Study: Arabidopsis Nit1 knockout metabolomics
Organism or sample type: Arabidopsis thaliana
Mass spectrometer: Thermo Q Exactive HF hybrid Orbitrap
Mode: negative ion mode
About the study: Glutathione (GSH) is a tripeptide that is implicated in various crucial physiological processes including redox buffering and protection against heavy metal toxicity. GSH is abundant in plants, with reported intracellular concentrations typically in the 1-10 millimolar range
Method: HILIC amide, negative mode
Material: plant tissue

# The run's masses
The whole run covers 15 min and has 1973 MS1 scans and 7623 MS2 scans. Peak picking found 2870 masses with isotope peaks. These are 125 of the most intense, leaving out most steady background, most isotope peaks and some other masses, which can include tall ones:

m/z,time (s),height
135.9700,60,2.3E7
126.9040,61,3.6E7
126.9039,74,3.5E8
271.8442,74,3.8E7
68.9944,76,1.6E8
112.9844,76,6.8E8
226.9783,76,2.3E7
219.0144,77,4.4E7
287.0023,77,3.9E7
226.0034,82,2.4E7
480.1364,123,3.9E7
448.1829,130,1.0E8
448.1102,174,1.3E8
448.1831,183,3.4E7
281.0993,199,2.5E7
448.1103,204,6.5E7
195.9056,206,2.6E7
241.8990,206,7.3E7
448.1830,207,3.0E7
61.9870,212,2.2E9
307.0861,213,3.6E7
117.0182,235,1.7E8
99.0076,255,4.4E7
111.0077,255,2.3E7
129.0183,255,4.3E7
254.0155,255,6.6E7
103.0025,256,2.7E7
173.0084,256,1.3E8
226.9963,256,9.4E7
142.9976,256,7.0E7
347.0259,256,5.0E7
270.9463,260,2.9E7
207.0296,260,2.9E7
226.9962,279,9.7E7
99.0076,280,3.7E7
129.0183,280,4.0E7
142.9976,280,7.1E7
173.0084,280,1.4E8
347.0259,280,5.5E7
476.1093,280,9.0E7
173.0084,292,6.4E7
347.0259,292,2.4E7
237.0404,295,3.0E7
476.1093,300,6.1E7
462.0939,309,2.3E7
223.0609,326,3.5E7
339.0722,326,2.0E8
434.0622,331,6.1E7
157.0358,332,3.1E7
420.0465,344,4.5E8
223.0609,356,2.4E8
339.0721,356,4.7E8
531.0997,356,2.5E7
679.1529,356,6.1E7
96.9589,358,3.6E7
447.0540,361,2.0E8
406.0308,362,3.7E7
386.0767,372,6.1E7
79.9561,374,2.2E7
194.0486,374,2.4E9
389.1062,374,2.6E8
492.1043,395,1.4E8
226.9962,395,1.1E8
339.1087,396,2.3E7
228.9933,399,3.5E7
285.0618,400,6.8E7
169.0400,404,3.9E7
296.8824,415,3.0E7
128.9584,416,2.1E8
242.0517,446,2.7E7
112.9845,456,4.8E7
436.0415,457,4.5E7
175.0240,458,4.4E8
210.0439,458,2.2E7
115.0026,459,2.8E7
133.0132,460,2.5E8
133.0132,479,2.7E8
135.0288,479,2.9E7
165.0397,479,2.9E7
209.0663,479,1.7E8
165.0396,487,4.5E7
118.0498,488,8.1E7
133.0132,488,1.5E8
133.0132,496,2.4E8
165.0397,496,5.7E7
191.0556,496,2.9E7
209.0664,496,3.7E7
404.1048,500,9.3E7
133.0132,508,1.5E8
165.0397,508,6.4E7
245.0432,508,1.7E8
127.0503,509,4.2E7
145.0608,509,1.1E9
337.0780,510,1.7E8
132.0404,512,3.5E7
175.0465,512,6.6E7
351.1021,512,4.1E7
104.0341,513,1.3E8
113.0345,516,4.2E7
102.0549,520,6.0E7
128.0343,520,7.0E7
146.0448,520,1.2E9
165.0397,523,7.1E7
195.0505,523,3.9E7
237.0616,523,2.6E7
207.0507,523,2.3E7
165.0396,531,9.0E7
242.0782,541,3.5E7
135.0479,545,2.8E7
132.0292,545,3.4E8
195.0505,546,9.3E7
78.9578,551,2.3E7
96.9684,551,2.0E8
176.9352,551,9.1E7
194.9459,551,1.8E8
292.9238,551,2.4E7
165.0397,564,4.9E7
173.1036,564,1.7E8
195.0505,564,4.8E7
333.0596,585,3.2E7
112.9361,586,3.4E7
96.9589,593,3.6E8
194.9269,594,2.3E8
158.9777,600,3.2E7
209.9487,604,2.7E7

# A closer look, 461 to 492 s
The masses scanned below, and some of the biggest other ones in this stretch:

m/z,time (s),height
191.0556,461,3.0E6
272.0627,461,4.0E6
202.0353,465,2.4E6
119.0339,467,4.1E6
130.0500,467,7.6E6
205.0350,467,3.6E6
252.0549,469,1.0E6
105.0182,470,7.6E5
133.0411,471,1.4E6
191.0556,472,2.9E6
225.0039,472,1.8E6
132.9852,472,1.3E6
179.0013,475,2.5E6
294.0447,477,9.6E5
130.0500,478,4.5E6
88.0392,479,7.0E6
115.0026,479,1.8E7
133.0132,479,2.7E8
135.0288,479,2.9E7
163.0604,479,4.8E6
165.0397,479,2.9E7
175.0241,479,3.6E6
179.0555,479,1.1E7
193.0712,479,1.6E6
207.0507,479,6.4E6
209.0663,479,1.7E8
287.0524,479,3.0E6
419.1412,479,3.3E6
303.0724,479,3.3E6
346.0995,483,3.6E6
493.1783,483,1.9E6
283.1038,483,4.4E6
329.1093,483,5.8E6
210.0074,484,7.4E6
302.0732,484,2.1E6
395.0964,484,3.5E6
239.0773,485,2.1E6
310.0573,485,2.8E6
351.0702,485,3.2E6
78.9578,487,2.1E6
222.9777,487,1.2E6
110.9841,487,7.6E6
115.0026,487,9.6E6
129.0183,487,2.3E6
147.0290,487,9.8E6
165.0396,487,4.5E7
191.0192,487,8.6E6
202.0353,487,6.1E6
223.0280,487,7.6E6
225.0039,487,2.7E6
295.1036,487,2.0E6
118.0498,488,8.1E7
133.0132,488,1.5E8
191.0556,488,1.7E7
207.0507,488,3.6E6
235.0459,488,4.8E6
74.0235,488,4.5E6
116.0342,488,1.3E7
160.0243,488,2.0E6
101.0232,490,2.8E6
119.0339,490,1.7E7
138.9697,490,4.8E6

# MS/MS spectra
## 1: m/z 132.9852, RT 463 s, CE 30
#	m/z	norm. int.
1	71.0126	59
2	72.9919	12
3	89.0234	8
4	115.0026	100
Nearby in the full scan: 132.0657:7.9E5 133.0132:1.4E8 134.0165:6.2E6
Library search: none. No formula scored well. The spectrum may be mixed.

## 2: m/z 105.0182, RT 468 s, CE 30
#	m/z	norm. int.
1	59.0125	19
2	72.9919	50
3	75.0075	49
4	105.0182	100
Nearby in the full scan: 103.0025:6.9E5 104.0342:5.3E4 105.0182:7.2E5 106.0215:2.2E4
Tentative composition C3H5O4-.
Assigned peaks: m/z 105.0182 C3H5O4- precursor; m/z 75.0075 C2H3O3- (loss of CH2O); m/z 72.9919 C2HO3- (loss of CH4O); m/z 59.0125 C2H3O2- (loss of CH2O2)

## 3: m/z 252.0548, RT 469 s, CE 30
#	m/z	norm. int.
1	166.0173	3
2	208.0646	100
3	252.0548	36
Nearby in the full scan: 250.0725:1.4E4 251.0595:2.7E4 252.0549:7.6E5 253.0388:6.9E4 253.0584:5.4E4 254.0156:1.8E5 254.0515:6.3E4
Probably not a sample metabolite as such: calcium adduct ion, CaC10H14NO4-.

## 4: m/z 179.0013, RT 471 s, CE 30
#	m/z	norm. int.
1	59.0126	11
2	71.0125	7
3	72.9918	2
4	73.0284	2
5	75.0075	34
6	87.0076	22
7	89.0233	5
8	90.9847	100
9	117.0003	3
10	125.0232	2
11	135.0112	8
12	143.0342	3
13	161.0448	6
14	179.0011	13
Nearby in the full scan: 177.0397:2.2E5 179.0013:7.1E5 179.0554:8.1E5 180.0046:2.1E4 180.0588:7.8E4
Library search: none. Tentative formulas, best first: C5H7O5S- 0.82. The first would be C5H8O5S as [M-H]-. Assuming C5H7O5S-: assigned product ions: 135.0112 C4H7O3S-, 90.9847 C2H3O2S-, 89.0233 C3H5O3-, 87.0076 C3H3O3-, 75.0075 C2H3O3-, 71.0125 C3H3O2-, 59.0126 C2H3O2-. The spectrum may be mixed.

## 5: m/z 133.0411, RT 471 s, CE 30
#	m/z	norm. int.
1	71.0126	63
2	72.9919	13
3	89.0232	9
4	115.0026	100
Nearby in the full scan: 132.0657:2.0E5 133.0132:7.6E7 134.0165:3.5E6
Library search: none. No formula scored well. The spectrum may be mixed.

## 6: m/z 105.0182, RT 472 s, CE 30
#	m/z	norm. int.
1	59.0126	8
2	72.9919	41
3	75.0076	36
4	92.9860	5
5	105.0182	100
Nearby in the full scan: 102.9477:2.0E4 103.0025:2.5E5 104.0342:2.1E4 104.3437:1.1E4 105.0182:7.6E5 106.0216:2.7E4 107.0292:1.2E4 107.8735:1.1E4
Tentative composition C3H5O4-.
Assigned peaks: m/z 105.0182 C3H5O4- precursor; m/z 75.0076 C2H3O3- (loss of CH2O); m/z 72.9919 C2HO3- (loss of CH4O); m/z 59.0126 C2H3O2- (loss of CH2O2)

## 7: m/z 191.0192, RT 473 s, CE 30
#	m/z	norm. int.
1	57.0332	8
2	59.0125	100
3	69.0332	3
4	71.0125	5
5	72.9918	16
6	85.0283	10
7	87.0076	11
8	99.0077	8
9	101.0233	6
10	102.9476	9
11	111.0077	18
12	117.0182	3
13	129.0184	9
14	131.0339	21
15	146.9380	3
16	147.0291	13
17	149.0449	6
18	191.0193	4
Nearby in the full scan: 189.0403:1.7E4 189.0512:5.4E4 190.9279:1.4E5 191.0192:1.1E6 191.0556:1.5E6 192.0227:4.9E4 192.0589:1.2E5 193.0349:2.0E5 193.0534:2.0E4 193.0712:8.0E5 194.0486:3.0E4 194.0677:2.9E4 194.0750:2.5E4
Tentative composition C6H7O7-. The spectrum may be mixed.
Candidates for C6H8O7 [M-H]-, with the chance of each: O=CC(O)C(O)C(=O)C(O)C(=O)O (in silico) 13%; Glucaro-1,4-lactone, O=C1OC(C(O)C(=O)O)C(O)C1O 3%; galactaro-1,5-lactone, O=C1OC(C(=O)O)C(O)C(O)C1O 3%; other 81%
Assigned peaks: m/z 191.0193 C6H7O7- precursor; m/z 147.0291 C5H7O5- (loss of CO2); m/z 129.0184 C5H5O4- (loss of CH2O3); m/z 111.0077 C5H3O3- (loss of CH4O4); m/z 101.0233 C4H5O3- (loss of C2H2O4); m/z 99.0077 C4H3O3- (loss of C2H4O4); m/z 87.0076 C3H3O3- (loss of C3H4O4); m/z 85.0283 C4H5O2- (loss of C2H2O5); m/z 72.9918 C2HO3- (loss of C4H6O4); m/z 71.0125 C3H3O2- (loss of C3H4O5); m/z 59.0125 C2H3O2- (loss of C4H4O5); m/z 57.0332 C3H5O- (loss of C3H2O6)

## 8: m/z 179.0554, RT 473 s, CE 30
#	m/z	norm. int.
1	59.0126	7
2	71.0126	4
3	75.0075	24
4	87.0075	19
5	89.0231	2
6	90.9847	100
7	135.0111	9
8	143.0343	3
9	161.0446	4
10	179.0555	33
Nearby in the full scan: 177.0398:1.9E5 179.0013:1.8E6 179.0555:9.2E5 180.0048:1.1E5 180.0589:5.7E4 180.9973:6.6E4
Ion formula C6H11O6-; adduct and structure open. Some main peaks are unassigned, so the spectrum may be mixed. The spectrum may be mixed.

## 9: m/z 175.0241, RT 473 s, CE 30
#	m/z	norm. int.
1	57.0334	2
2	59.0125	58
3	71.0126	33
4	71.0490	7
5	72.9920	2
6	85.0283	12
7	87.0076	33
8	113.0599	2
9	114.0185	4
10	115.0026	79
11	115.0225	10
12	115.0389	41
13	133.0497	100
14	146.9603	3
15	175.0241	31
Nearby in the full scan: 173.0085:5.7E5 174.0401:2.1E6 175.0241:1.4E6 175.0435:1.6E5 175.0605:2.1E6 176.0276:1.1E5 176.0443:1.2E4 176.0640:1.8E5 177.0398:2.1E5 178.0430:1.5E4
Ion formula C6H7O6-; adduct and structure open. The spectrum may be mixed.
Assigned peaks: m/z 175.0241 C6H7O6- precursor; m/z 115.0026 C4H3O4- (loss of C2H4O2); m/z 87.0076 C3H3O3- (loss of C3H4O3); m/z 85.0283 C4H5O2- (loss of C2H2O4); m/z 71.0126 C3H3O2- (loss of C3H4O4); m/z 59.0125 C2H3O2- (loss of C4H4O4)

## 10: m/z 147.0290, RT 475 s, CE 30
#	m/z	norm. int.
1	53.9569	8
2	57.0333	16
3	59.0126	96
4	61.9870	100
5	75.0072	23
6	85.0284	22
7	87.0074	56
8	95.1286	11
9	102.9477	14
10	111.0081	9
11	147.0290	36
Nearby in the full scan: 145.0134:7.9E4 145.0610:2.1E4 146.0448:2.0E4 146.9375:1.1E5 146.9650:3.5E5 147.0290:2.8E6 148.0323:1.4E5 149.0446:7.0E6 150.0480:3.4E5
Ion formula C5H7O5-; adduct and structure open.
Assigned peaks: m/z 147.0290 C5H7O5- precursor; m/z 111.0081 C5H3O3- (loss of 2 H2O); m/z 87.0074 C3H3O3- (loss of C2H4O2); m/z 85.0284 C4H5O2- (loss of CH2O3); m/z 75.0072 C2H3O3- (loss of C3H4O2); m/z 59.0126 C2H3O2- (loss of C3H4O3); m/z 57.0333 C3H5O- (loss of C2H2O4)

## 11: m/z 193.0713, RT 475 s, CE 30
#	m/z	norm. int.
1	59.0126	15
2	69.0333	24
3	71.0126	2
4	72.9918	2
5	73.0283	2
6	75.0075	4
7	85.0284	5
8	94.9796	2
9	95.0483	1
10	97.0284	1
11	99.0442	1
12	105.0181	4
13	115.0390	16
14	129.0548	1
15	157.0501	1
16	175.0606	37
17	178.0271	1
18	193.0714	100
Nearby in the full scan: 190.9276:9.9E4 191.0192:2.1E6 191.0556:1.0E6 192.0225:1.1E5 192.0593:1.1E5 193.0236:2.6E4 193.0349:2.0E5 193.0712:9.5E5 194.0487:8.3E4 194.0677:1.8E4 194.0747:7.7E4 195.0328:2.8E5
Tentative composition C7H13O6-.
Candidates for C7H14O6 [M-H]-, with the chance of each: 2,4,6,7-tetrahydroxyheptanoic acid, O=C(O)C(O)CC(O)CC(O)CO 28%; 3,5,6,7-tetrahydroxyheptanoic acid, O=C(O)CC(O)CC(O)C(O)CO 9%; 4,5,6,7-tetrahydroxyheptanoic acid, O=C(O)CCC(O)C(O)C(O)CO 8%; 2,5,6,7-tetrahydroxyheptanoic acid, O=C(O)C(O)CCC(O)C(O)CO 6%; 2,3,4,6-tetrahydroxy-5-methylhexanoic acid, CC(CO)C(O)C(O)C(O)C(=O)O 3%; other 46%
Assigned peaks: m/z 193.0714 C7H13O6- precursor; m/z 175.0606 C7H11O5- (loss of H2O); m/z 115.0390 C5H7O3- (loss of C2H6O3); m/z 105.0181 C3H5O4- (loss of C4H8O2); m/z 85.0284 C4H5O2- (loss of C3H8O4); m/z 75.0075 C2H3O3- (loss of C5H10O3); m/z 73.0283 C3H5O2- (loss of C4H8O4); m/z 72.9918 C2HO3- (loss of C5H12O3); m/z 71.0126 C3H3O2- (loss of C4H10O4); m/z 69.0333 C4H5O- (loss of C3H8O5); m/z 59.0126 C2H3O2- (loss of C5H10O4)

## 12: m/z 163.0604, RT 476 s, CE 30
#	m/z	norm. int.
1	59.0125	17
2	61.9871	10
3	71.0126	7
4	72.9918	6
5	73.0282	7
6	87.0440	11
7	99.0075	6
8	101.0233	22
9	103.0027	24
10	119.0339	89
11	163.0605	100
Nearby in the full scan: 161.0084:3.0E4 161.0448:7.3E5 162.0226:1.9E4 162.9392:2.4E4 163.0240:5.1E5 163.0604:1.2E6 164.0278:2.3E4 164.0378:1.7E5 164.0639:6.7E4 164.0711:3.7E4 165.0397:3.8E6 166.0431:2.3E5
Tentative composition C6H11O5-.
Assigned peaks: m/z 163.0605 C6H11O5- precursor; m/z 119.0339 C4H7O4- (loss of C2H4O); m/z 103.0027 C3H3O4- (loss of C3H8O); m/z 101.0233 C4H5O3- (loss of C2H6O2); m/z 99.0075 C4H3O3-; m/z 87.0440 C4H7O2- (loss of C2H4O3); m/z 73.0282 C3H5O2- (loss of C3H6O3); m/z 72.9918 C2HO3- (loss of C4H10O2); m/z 71.0126 C3H3O2- (loss of C3H8O3); m/z 59.0125 C2H3O2- (loss of C4H8O3)

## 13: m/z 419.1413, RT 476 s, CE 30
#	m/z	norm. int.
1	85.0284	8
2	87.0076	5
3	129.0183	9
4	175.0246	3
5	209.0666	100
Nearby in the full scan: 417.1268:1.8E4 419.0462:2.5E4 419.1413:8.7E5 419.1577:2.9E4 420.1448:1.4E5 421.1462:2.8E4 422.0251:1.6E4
Ion formula C14H27O14-; adduct and structure open. This ion alone may not settle the call.

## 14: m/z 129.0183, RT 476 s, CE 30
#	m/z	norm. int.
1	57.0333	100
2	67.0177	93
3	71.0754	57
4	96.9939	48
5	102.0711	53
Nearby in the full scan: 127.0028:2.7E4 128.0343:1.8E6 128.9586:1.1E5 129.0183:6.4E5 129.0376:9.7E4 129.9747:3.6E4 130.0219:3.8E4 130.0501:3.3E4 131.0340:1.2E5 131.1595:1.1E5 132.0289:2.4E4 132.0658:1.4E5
Ion formula C5H5O4-; adduct and structure open. This scan alone may not settle the call.
Assigned peaks: m/z 67.0177 C4H3O- (loss of CH2O3); m/z 57.0333 C3H5O- (loss of C2O3)

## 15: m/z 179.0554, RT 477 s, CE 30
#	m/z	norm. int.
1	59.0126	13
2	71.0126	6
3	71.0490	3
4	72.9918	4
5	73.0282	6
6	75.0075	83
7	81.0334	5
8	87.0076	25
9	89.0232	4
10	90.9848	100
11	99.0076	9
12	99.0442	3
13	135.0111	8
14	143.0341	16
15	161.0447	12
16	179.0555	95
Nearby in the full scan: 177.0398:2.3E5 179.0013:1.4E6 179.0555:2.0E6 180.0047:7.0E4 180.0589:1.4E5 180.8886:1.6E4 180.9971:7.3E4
Ion C6H11O6-, likely [M-H]- of C6H12O6; structure open.
Candidates for C6H12O6 [M-H]-, with the chance of each: 2,3,4,5-tetrahydroxyhexanoic acid, CC(O)C(O)C(O)C(O)C(=O)O 35%; myo-Inositol, OC1C(O)C(O)C(O)C(O)C1O 12%; 6-methyloxane-2,3,3,4,5-pentol, CC1OC(O)C(O)(O)C(O)C1O 4%; other 49%
Assigned peaks: m/z 179.0555 C6H11O6- precursor; m/z 161.0447 C6H9O5- (loss of H2O); m/z 143.0341 C6H7O4- (loss of 2 H2O); m/z 99.0076 C4H3O3-; m/z 89.0232 C3H5O3- (loss of C3H6O3); m/z 87.0076 C3H3O3- (loss of C3H8O3); m/z 81.0334 C5H5O-; m/z 75.0075 C2H3O3- (loss of C4H8O3); m/z 73.0282 C3H5O2- (loss of C3H6O4); m/z 72.9918 C2HO3- (loss of C4H10O3); m/z 71.0126 C3H3O2- (loss of C3H8O4); m/z 59.0126 C2H3O2- (loss of C4H8O4)

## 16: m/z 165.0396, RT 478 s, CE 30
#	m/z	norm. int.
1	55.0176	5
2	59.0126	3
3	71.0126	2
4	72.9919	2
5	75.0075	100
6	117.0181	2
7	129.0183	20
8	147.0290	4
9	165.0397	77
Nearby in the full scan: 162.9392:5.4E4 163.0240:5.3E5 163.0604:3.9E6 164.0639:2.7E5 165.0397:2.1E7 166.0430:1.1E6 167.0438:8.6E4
Likely Xylonic acid, O=C(O)C(O)C(O)C(O)CO (C5H10O6, [M-H]-). Class: Organooxygen compounds.
Candidates for C5H10O6 [M-H]-, with the chance of each: Xylonic acid, O=C(O)C(O)C(O)C(O)CO 77%; other 23%
Assigned peaks: m/z 165.0397 C5H9O6- precursor; m/z 147.0290 C5H7O5- (loss of H2O); m/z 129.0183 C5H5O4- (loss of 2 H2O); m/z 75.0075 C2H3O3- (loss of C3H6O3); m/z 55.0176 C3H3O- (loss of C2H6O5)

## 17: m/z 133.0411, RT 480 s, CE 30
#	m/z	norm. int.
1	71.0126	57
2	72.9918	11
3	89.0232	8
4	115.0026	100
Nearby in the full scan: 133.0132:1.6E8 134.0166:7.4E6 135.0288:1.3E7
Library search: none. No formula scored well. The spectrum may be mixed.

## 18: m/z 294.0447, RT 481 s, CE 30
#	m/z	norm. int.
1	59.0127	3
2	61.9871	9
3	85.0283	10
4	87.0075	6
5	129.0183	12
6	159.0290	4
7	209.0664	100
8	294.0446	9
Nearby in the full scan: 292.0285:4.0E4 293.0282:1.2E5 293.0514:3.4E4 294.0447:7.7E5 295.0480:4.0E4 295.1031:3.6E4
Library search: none. Tentative formulas, best first: C13H12NO5S- 0.88. The first would be C13H13NO5S as [M-H]-. Assuming C13H12NO5S-: fragments: 159.0290 C6H7O5-, 129.0183 C5H5O4-, 87.0075 C3H3O3-, 85.0283 C4H5O2-.

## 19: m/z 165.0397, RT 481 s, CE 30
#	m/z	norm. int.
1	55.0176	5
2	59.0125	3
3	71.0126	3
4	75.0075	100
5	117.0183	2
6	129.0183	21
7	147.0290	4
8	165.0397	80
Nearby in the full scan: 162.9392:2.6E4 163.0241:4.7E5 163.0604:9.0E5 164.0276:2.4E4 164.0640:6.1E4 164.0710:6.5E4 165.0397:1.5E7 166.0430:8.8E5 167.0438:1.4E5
Likely Xylonic acid, O=C(O)C(O)C(O)C(O)CO (C5H10O6, [M-H]-). Class: Organooxygen compounds.
Candidates for C5H10O6 [M-H]-, with the chance of each: Xylonic acid, O=C(O)C(O)C(O)C(O)CO 77%; other 23%
Assigned peaks: m/z 165.0397 C5H9O6- precursor; m/z 147.0290 C5H7O5- (loss of H2O); m/z 129.0183 C5H5O4- (loss of 2 H2O); m/z 75.0075 C2H3O3- (loss of C3H6O3); m/z 55.0176 C3H3O- (loss of C2H6O5)

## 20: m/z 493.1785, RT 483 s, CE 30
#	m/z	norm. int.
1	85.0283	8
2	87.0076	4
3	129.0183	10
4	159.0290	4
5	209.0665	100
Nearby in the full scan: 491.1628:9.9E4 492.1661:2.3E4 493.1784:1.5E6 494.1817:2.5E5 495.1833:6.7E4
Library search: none. Tentative formulas, best first: C18H29N4O12- 0.20. Small ions: 85.0283 C4H5O2-.

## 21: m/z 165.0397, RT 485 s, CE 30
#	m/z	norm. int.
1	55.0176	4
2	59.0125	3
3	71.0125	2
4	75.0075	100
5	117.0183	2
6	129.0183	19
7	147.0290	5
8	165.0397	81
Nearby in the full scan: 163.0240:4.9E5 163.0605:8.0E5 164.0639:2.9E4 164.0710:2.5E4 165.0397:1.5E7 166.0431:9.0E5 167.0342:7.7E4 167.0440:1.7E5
Likely Xylonic acid, O=C(O)C(O)C(O)C(O)CO (C5H10O6, [M-H]-). Class: Organooxygen compounds.
Candidates for C5H10O6 [M-H]-, with the chance of each: Xylonic acid, O=C(O)C(O)C(O)C(O)CO 77%; other 23%
Assigned peaks: m/z 165.0397 C5H9O6- precursor; m/z 147.0290 C5H7O5- (loss of H2O); m/z 129.0183 C5H5O4- (loss of 2 H2O); m/z 75.0075 C2H3O3- (loss of C3H6O3); m/z 55.0176 C3H3O- (loss of C2H6O5)

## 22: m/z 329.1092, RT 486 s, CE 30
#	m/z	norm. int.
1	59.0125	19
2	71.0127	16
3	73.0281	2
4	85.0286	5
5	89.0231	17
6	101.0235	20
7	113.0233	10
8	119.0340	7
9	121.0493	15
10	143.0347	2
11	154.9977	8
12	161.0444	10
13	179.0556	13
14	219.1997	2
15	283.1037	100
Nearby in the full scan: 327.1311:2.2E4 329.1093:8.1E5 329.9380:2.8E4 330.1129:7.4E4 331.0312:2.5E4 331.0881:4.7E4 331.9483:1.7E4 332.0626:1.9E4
Ion formula C11H21O11-; adduct and structure open.
Assigned peaks: m/z 179.0556 C6H11O6- (loss of C5H10O5); m/z 161.0444 C6H9O5- (loss of C5H12O6); m/z 121.0493 C4H9O4-; m/z 119.0340 C4H7O4-; m/z 113.0233 C5H5O3-; m/z 101.0235 C4H5O3-; m/z 89.0231 C3H5O3-; m/z 85.0286 C4H5O2-; m/z 71.0127 C3H3O2-; m/z 59.0125 C2H3O2-

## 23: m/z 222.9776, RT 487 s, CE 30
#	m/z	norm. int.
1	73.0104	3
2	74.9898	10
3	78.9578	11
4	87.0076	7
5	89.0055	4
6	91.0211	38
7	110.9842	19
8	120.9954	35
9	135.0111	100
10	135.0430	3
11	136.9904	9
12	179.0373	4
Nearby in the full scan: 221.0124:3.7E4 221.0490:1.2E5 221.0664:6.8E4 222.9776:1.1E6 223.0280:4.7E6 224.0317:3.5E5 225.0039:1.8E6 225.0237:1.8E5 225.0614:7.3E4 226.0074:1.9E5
Ion formula C2H9O8P2-; adduct and structure open. Some main peaks are unassigned, so the spectrum may be mixed. The spectrum may be mixed.

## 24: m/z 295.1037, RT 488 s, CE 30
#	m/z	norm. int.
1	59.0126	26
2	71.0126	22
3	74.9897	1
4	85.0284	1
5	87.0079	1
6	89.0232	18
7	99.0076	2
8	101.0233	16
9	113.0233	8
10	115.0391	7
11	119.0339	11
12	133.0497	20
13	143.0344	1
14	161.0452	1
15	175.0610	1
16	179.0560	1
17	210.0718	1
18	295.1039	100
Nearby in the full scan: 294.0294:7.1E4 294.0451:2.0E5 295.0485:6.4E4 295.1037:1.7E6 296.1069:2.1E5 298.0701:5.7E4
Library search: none. No formula scored well. Precursor loses C6H10O5 to 133.0497, C6H12O6 to 115.0391. Small ions: 115.0391 C5H7O3-, 113.0233 C5H5O3-, 101.0233 C4H5O3-, 99.0076 C4H3O3-, 89.0232 C3H5O3-, 71.0126 C3H3O2-, 59.0126 C2H3O2-. Often a marker: 113.0233 (hexuronic acid or hexose fragment), 89.0232 (lactate); isomers are possible.

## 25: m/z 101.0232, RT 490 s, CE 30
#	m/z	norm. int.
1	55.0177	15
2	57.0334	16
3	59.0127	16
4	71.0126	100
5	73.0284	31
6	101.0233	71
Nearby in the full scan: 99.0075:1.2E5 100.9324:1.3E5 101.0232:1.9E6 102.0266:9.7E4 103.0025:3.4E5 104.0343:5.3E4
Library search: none. No formula scored well. Precursor loses CO to 73.0284, CH2O to 71.0126, C2H2O to 59.0127, CO2 to 57.0334. Small ions: 73.0284 C3H5O2-, 71.0126 C3H3O2-, 59.0127 C2H3O2-, 57.0334 C3H5O-, 55.0177 C3H3O-.

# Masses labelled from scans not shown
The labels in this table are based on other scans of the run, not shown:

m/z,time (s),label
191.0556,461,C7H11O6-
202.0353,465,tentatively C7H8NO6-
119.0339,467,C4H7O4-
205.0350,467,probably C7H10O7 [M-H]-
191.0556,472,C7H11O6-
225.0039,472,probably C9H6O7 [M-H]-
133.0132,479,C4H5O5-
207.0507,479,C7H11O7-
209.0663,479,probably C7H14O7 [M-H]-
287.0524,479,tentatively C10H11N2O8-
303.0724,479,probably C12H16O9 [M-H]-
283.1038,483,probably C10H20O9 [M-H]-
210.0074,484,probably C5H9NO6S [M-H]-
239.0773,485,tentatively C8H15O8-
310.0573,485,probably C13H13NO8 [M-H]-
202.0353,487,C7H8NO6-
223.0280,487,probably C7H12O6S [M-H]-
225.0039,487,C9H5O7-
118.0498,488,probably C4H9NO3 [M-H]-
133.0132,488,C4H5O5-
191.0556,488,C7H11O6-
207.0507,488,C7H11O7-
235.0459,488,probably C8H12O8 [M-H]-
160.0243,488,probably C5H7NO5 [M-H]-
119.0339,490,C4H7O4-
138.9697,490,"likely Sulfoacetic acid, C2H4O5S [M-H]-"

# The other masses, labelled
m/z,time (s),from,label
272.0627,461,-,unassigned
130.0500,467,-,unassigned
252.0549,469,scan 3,probably a calcium adduct ion
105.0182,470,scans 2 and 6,tentatively C3H5O4-
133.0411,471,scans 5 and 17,unassigned
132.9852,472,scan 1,unassigned
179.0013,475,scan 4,unassigned
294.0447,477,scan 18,unassigned
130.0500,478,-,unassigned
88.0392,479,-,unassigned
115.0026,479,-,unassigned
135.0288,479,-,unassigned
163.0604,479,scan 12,tentatively C6H11O5-
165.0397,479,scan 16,"likely Xylonic acid, C5H10O6 [M-H]-"
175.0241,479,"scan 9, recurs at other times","C6H7O6- (the spectrum may be mixed) (perhaps background, or a peak's tail)"
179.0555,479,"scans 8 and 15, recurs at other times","probably C6H12O6 [M-H]- (perhaps background, or a peak's tail)"
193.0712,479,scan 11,tentatively C7H13O6-
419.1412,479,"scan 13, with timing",probably [2M-H]- of the molecule that gives 209.0663 (C7H14O7)
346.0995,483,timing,probably [M+NO3]- of the molecule that gives 283.1038 (C10H20O9)
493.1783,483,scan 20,unassigned
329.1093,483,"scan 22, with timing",probably [M+HCOO]- of the molecule that gives 283.1038 (C10H20O9)
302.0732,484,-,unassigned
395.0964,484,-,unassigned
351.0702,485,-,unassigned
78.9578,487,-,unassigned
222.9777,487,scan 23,probably C2H9O8P2- (the spectrum may be mixed)
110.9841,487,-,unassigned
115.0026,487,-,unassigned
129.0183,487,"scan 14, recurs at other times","probably C5H5O4- (perhaps background, or a peak's tail)"
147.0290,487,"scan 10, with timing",probably [M-H-H2O]- of the molecule that gives 165.0396 (likely Xylonic acid)
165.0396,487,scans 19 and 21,"likely Xylonic acid, C5H10O6 [M-H]-"
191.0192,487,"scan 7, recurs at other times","tentatively C6H7O7- (the spectrum may be mixed) (perhaps background, or a peak's tail)"
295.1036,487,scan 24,unassigned
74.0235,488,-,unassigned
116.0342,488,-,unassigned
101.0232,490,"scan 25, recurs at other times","unassigned (perhaps background, or a peak's tail)"

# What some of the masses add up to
- At 479 s, 2 masses probably come from one molecule, C7H14O7: 209.0663 [M-H]- and 419.1412 [2M-H]-.
- At 483 s, 3 masses probably come from one molecule, C10H20O9: 283.1038 [M-H]-, 329.1093 [M+HCOO]- and 346.0995 [M+NO3]-.
- At 487 s, 2 masses probably come from one molecule, likely Xylonic acid (C5H10O6): 165.0396 [M-H]- and 147.0290 [M-H-H2O]-.